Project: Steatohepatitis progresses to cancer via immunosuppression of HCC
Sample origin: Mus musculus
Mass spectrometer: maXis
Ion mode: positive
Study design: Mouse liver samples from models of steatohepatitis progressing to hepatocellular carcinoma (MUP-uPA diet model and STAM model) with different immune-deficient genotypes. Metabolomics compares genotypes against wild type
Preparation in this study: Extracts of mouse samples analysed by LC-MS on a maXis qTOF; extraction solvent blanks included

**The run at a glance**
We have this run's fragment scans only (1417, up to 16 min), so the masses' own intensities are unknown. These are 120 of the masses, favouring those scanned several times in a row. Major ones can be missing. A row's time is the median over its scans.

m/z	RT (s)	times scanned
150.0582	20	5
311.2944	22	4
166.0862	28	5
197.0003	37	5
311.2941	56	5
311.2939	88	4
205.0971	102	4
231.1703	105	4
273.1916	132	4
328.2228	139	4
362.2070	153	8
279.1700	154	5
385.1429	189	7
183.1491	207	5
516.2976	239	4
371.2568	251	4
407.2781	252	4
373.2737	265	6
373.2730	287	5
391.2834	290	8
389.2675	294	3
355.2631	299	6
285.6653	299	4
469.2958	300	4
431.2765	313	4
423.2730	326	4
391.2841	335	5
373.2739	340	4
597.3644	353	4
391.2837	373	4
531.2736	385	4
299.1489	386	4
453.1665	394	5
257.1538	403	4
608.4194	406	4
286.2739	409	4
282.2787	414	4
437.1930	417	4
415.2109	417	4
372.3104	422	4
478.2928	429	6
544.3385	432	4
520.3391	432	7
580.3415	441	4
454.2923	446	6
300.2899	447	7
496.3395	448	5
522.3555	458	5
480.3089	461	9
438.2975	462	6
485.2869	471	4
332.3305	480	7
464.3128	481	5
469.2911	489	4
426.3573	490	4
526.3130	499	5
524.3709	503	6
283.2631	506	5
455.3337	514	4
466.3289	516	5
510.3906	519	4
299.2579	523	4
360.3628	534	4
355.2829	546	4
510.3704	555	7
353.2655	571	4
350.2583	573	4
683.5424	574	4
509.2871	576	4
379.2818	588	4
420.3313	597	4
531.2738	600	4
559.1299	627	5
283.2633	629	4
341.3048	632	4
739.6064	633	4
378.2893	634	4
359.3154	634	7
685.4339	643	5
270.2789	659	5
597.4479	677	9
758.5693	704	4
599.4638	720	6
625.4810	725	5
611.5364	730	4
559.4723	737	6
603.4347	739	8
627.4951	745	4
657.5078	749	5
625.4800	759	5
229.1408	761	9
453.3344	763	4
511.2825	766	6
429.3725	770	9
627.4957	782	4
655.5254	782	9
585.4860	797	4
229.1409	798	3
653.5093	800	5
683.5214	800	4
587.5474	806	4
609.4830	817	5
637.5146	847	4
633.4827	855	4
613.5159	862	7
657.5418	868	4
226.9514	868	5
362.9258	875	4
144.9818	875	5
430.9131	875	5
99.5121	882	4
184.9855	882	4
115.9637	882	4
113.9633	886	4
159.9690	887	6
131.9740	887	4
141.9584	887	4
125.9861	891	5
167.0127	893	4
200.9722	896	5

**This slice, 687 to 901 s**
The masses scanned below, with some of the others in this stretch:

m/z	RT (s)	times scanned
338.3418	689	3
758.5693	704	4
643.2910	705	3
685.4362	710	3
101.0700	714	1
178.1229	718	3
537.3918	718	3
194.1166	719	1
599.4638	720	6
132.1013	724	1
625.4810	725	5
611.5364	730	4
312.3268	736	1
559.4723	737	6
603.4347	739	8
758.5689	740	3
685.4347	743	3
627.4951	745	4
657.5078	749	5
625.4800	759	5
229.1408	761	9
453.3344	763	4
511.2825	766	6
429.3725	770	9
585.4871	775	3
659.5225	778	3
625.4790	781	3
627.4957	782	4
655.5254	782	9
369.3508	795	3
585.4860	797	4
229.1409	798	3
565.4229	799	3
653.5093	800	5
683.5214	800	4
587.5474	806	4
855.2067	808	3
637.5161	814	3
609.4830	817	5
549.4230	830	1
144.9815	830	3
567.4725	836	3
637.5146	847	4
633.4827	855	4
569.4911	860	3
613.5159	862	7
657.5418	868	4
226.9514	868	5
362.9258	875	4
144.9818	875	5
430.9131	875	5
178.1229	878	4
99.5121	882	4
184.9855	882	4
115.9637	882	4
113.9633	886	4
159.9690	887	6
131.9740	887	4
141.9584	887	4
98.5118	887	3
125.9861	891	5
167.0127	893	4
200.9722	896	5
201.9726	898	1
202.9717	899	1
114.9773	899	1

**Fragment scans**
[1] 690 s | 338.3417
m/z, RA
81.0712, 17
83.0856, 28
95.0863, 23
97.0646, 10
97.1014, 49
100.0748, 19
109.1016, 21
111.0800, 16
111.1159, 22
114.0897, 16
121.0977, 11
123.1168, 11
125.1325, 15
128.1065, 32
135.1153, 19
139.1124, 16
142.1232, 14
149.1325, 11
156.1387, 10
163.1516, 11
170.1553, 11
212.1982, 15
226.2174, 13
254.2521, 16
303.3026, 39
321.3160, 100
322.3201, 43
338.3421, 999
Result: Ion C22H44NO+, likely [M+H]+ of C22H43NO; structure open. Class: Fatty Acyls.
Peak assignments:
- 81.0712 C6H9+
- 83.0856 C6H11+
- 95.0863 C7H11+
- 97.0646 C6H9O+
- 97.1014 C7H13+
- 100.0748 C5H10NO+
- 109.1016 C8H13+
- 111.0800 C7H11O+
- 111.1159 C8H15+
- 114.0897 C6H12NO+
- 123.1168 C9H15+
- 125.1325 C9H17+
- 128.1065 C7H14NO+
- 135.1153 C10H15+
- 139.1124 C9H15O+
- 142.1232 C8H16NO+
- 149.1325 C11H17+
- 156.1387 C9H18NO+
- 170.1553 C10H20NO+
- 226.2174 C14H28NO+
- 303.3026 C22H39+
- 321.3160 C22H41O+
- 338.3421 precursor

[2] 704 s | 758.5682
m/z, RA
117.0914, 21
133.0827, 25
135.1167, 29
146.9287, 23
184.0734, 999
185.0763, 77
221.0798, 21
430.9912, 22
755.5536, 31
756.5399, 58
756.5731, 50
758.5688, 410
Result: phosphatidylcholine; PC 34:2; C42H80NO8P; [M+H]+.
Peak assignments:
- 184.0734 C5H15NO4P+
- 758.5688 precursor

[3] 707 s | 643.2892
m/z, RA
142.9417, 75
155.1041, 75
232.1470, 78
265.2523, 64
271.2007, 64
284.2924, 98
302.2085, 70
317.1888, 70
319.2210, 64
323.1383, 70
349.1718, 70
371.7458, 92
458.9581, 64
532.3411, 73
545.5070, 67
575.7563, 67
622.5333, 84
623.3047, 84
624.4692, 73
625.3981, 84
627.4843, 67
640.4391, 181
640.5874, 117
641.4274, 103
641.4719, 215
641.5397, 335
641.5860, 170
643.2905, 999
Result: The ion is C33H50NaO7P2+. Another ion of the same compound would help confirm this.

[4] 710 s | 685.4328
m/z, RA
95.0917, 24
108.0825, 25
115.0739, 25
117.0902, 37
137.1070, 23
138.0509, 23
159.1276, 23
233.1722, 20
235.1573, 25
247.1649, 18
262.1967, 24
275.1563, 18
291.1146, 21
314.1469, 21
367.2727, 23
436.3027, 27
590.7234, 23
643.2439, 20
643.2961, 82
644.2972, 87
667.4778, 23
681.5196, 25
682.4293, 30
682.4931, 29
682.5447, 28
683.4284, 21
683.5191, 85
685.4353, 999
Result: Best ion formula, uncertain: C42H63NaO4P+. Another ion of the same compound would help confirm this.

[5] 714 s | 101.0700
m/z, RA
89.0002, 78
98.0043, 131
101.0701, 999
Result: Best ion formula, uncertain: C4H9N2O+. A better scan would help confirm this.

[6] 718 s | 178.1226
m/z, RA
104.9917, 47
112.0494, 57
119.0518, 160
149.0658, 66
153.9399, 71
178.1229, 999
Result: The ion is C11H16NO+. A better scan would help confirm this.

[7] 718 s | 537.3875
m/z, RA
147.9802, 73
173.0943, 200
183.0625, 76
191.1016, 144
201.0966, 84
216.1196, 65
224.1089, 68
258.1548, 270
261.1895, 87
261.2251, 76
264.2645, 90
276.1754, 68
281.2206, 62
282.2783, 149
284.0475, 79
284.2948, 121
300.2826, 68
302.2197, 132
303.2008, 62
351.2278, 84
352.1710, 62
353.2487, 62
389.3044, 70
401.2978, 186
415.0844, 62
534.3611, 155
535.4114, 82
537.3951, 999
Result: Best ion formula, uncertain: C33H54NaO4+. Another ion of the same compound would help confirm this.

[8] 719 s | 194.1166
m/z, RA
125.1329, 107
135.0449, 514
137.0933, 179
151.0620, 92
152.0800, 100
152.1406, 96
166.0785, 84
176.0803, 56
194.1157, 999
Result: The ion is C11H16NO2+. A better scan would help confirm this.

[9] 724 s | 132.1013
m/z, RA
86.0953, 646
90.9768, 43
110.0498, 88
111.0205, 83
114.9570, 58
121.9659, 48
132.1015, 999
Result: [M+H]+ of C6H13NO2; a weak lead is Leucine, CC(C)CC(N)C(=O)O or something close to it. Class: Carboxylic acids and derivatives. A better scan would help confirm this.
Peak assignments:
- 86.0953 C5H12N+
- 132.1015 precursor

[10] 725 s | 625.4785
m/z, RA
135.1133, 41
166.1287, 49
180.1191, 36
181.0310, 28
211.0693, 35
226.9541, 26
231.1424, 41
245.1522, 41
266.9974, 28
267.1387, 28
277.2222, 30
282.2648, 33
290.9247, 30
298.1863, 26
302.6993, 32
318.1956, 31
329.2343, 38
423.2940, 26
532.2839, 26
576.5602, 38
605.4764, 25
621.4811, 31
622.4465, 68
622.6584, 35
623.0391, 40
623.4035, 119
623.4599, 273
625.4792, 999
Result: Best ion formula, uncertain: C40H65O5+. A better scan would help confirm this.

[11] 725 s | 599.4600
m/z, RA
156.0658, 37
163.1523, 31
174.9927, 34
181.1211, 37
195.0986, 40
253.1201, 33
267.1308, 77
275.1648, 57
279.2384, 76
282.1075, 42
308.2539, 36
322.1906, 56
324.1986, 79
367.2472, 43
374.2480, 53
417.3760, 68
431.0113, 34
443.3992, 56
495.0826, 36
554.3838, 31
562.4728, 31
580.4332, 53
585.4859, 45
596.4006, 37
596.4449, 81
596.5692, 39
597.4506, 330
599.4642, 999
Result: Best ion formula, uncertain: C36H64NaO5+. Another ion of the same compound would help confirm this.

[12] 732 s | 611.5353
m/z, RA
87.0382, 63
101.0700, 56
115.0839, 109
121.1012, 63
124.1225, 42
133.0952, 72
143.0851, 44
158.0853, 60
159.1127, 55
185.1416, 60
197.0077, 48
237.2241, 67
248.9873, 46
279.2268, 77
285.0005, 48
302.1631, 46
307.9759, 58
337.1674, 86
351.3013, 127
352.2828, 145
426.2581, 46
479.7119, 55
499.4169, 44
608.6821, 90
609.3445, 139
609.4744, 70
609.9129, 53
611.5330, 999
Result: Best ion formula, uncertain: C36H71N2O5+. A better scan would help confirm this.

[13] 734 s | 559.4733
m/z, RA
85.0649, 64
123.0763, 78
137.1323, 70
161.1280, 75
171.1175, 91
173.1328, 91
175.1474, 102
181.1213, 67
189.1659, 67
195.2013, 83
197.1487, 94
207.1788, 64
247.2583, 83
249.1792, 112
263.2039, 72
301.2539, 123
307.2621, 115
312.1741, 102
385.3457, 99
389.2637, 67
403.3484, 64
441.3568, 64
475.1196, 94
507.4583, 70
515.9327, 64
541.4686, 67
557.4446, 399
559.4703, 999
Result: Best ion formula, uncertain: C36H63O4+. A better scan would help confirm this.

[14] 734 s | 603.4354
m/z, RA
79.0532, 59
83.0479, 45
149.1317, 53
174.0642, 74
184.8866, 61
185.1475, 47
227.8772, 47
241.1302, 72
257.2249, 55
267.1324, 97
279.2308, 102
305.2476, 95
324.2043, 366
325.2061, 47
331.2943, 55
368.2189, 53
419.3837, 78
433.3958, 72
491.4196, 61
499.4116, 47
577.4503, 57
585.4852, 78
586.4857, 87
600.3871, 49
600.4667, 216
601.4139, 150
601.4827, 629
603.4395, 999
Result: Best ion formula, uncertain: C33H64O7P+. Another ion of the same compound would help confirm this.

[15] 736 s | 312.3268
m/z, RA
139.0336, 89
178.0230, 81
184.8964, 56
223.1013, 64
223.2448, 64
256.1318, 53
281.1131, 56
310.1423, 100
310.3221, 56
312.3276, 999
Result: Best ion formula, uncertain: C20H42NO+. A better scan would help confirm this.

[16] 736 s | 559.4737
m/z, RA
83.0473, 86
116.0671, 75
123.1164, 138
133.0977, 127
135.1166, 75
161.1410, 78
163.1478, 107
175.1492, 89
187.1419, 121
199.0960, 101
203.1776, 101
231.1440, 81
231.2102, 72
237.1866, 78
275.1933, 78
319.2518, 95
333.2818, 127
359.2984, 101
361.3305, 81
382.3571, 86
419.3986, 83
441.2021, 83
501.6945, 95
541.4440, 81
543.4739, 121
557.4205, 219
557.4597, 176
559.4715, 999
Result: Best ion formula, uncertain: C36H63O4+. A better scan would help confirm this.

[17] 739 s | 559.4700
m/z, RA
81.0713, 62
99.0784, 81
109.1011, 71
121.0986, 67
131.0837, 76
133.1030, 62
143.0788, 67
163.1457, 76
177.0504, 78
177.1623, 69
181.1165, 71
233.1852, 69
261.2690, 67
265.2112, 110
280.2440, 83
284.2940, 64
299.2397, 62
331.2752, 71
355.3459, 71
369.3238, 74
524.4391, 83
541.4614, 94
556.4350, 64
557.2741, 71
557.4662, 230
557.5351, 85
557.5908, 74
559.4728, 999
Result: Best ion formula, uncertain: C36H63O4+. A better scan would help confirm this.

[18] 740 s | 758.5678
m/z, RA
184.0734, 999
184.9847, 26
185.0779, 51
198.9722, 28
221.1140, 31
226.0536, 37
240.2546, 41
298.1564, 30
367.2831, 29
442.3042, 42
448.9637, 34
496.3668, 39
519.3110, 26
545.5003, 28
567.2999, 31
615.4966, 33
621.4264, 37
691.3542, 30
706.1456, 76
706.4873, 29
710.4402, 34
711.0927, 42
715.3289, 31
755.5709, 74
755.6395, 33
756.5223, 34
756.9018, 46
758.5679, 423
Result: [M+H]+ of PC 34:2, C42H80NO8P (rule-based lipid annotation).
Peak assignments:
- 184.0734 C5H15NO4P+
- 758.5679 precursor

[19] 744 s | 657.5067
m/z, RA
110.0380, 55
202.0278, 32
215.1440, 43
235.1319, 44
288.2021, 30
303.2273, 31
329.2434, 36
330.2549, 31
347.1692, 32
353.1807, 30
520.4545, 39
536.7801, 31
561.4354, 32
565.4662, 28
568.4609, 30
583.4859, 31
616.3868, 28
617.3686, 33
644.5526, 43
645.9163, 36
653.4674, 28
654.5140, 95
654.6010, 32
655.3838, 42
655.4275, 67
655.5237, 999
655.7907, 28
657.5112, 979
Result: Best ion formula, uncertain: C39H70NaO6+. A better scan would help confirm this.

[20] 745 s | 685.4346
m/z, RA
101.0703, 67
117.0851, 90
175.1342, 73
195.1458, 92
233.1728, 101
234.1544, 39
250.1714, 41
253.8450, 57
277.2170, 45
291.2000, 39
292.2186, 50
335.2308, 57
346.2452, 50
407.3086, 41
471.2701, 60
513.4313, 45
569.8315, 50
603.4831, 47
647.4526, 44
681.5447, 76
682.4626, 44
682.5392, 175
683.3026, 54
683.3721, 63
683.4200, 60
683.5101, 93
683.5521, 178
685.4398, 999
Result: The ion is C42H63NaO4P+. Another ion of the same compound would help confirm this.

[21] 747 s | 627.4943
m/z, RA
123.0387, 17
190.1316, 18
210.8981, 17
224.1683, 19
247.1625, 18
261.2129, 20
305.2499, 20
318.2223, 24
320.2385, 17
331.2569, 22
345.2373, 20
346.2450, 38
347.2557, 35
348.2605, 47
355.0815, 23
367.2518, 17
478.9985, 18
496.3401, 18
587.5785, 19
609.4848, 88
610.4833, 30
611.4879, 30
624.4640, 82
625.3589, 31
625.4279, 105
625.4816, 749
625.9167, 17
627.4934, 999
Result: Best ion formula, uncertain: C38H68NaO5+. Another ion of the same compound would help confirm this.

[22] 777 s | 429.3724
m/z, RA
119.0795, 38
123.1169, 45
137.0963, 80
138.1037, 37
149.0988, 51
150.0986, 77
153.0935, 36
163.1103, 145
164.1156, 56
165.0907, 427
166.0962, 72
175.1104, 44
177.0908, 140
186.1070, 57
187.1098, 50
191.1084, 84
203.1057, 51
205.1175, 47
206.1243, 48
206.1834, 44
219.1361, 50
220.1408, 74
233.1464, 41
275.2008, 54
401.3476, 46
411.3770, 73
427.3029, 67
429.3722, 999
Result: The ion is C29H49O2+.
Peak assignments:
- 123.1169 C9H15+
- 137.0963 C9H13O+
- 163.1103 C11H15O+
- 165.0907 C10H13O2+
- 175.1104 C12H15O+
- 177.0908 C11H13O2+
- 187.1098 C13H15O+
- 191.1084 C12H15O2+
- 203.1057 C13H15O2+
- 219.1361 C14H19O2+
- 275.2008 C18H27O2+
- 429.3722 precursor

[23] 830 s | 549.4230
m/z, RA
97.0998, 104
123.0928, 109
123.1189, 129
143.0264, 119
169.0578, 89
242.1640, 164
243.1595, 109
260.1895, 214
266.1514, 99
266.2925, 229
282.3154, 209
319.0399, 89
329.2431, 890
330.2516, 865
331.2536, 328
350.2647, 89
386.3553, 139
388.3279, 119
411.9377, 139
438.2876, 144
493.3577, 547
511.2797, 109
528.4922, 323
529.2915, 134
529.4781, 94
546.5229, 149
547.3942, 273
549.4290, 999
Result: Mass differences fit C4H8 to 493.3577. Fragments with one fitting formula: 123.0928 C7H11N2+, 97.0998 C7H13+.

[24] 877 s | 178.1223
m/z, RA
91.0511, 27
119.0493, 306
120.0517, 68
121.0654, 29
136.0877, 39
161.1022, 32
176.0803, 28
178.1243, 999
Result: The ion is C11H16NO+.
Peak assignments:
- 119.0493 C8H7O+
- 121.0654 C8H9O+
- 178.1243 precursor

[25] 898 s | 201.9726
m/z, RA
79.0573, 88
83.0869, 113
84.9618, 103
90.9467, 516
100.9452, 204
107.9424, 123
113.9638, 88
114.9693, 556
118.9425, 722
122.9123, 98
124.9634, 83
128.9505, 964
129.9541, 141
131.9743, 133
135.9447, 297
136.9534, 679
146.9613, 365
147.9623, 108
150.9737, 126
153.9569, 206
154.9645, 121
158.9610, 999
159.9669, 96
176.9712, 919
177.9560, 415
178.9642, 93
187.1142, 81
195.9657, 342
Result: Likely inorganic or metal-containing ion.

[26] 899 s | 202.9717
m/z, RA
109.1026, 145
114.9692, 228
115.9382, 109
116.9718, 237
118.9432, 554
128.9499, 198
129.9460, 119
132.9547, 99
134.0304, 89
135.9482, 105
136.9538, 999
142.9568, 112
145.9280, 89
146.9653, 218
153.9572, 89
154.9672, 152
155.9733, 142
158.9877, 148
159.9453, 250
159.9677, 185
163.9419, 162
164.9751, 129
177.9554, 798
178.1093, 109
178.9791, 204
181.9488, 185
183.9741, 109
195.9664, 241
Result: Mass differences fit CH4S to 154.9672, C3H2O3 to 116.9718.

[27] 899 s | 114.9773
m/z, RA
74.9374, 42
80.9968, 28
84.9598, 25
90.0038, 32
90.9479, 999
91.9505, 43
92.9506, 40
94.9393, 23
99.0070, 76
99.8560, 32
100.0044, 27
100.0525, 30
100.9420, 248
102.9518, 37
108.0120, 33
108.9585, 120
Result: Likely inorganic or metal-containing ion.

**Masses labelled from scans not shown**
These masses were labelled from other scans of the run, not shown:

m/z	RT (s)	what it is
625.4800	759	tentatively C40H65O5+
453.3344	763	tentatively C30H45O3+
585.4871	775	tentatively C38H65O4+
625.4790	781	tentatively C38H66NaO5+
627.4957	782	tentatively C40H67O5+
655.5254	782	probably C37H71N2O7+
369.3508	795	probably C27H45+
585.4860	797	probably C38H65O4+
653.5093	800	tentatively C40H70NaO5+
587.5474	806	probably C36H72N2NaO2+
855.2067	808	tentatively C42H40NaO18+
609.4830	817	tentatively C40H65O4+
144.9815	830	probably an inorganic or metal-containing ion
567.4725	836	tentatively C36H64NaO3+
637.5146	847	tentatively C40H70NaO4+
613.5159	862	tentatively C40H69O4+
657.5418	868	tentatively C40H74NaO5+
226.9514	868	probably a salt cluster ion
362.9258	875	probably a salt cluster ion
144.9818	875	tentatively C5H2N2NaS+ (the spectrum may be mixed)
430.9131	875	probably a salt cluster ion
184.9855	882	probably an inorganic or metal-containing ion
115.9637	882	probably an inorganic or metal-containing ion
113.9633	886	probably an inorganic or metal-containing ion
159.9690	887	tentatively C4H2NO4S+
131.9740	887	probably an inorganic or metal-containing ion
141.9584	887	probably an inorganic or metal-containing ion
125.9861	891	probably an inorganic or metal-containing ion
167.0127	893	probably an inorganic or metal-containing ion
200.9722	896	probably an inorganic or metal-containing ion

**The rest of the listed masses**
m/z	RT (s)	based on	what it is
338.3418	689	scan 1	probably C22H43NO [M+H]+
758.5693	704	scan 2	PC 34:2, C42H80NO8P [M+H]+
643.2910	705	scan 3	probably C33H50NaO7P2+
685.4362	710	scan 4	tentatively C42H63NaO4P+
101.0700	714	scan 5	tentatively C4H9N2O+
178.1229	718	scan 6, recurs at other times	probably C11H16NO+ (perhaps background, or a peak's tail)
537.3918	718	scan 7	tentatively C33H54NaO4+
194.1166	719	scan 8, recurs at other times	probably C11H16NO2+ (perhaps background, or a peak's tail)
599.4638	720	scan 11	tentatively C36H64NaO5+
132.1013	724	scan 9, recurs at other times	tentatively Leucine or an isomer, C6H13NO2 [M+H]+ (perhaps background, or a peak's tail)
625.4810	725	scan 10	tentatively C40H65O5+
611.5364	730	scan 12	tentatively C36H71N2O5+
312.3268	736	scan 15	tentatively C20H42NO+
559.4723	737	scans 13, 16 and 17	tentatively C36H63O4+
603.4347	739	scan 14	tentatively C33H64O7P+
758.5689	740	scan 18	PC 34:2, C42H80NO8P [M+H]+
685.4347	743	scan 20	probably C42H63NaO4P+
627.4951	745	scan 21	tentatively C38H68NaO5+
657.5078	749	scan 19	tentatively C39H70NaO6+
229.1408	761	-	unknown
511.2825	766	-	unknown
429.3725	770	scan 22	C29H49O2+
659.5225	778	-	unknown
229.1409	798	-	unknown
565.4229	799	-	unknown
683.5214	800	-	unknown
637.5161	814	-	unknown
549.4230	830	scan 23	unknown
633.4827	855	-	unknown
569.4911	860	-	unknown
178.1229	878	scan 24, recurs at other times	C11H16NO+ (perhaps background, or a peak's tail)
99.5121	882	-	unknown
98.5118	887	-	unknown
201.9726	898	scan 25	probably an inorganic or metal-containing ion
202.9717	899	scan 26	unknown
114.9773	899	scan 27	probably an inorganic or metal-containing ion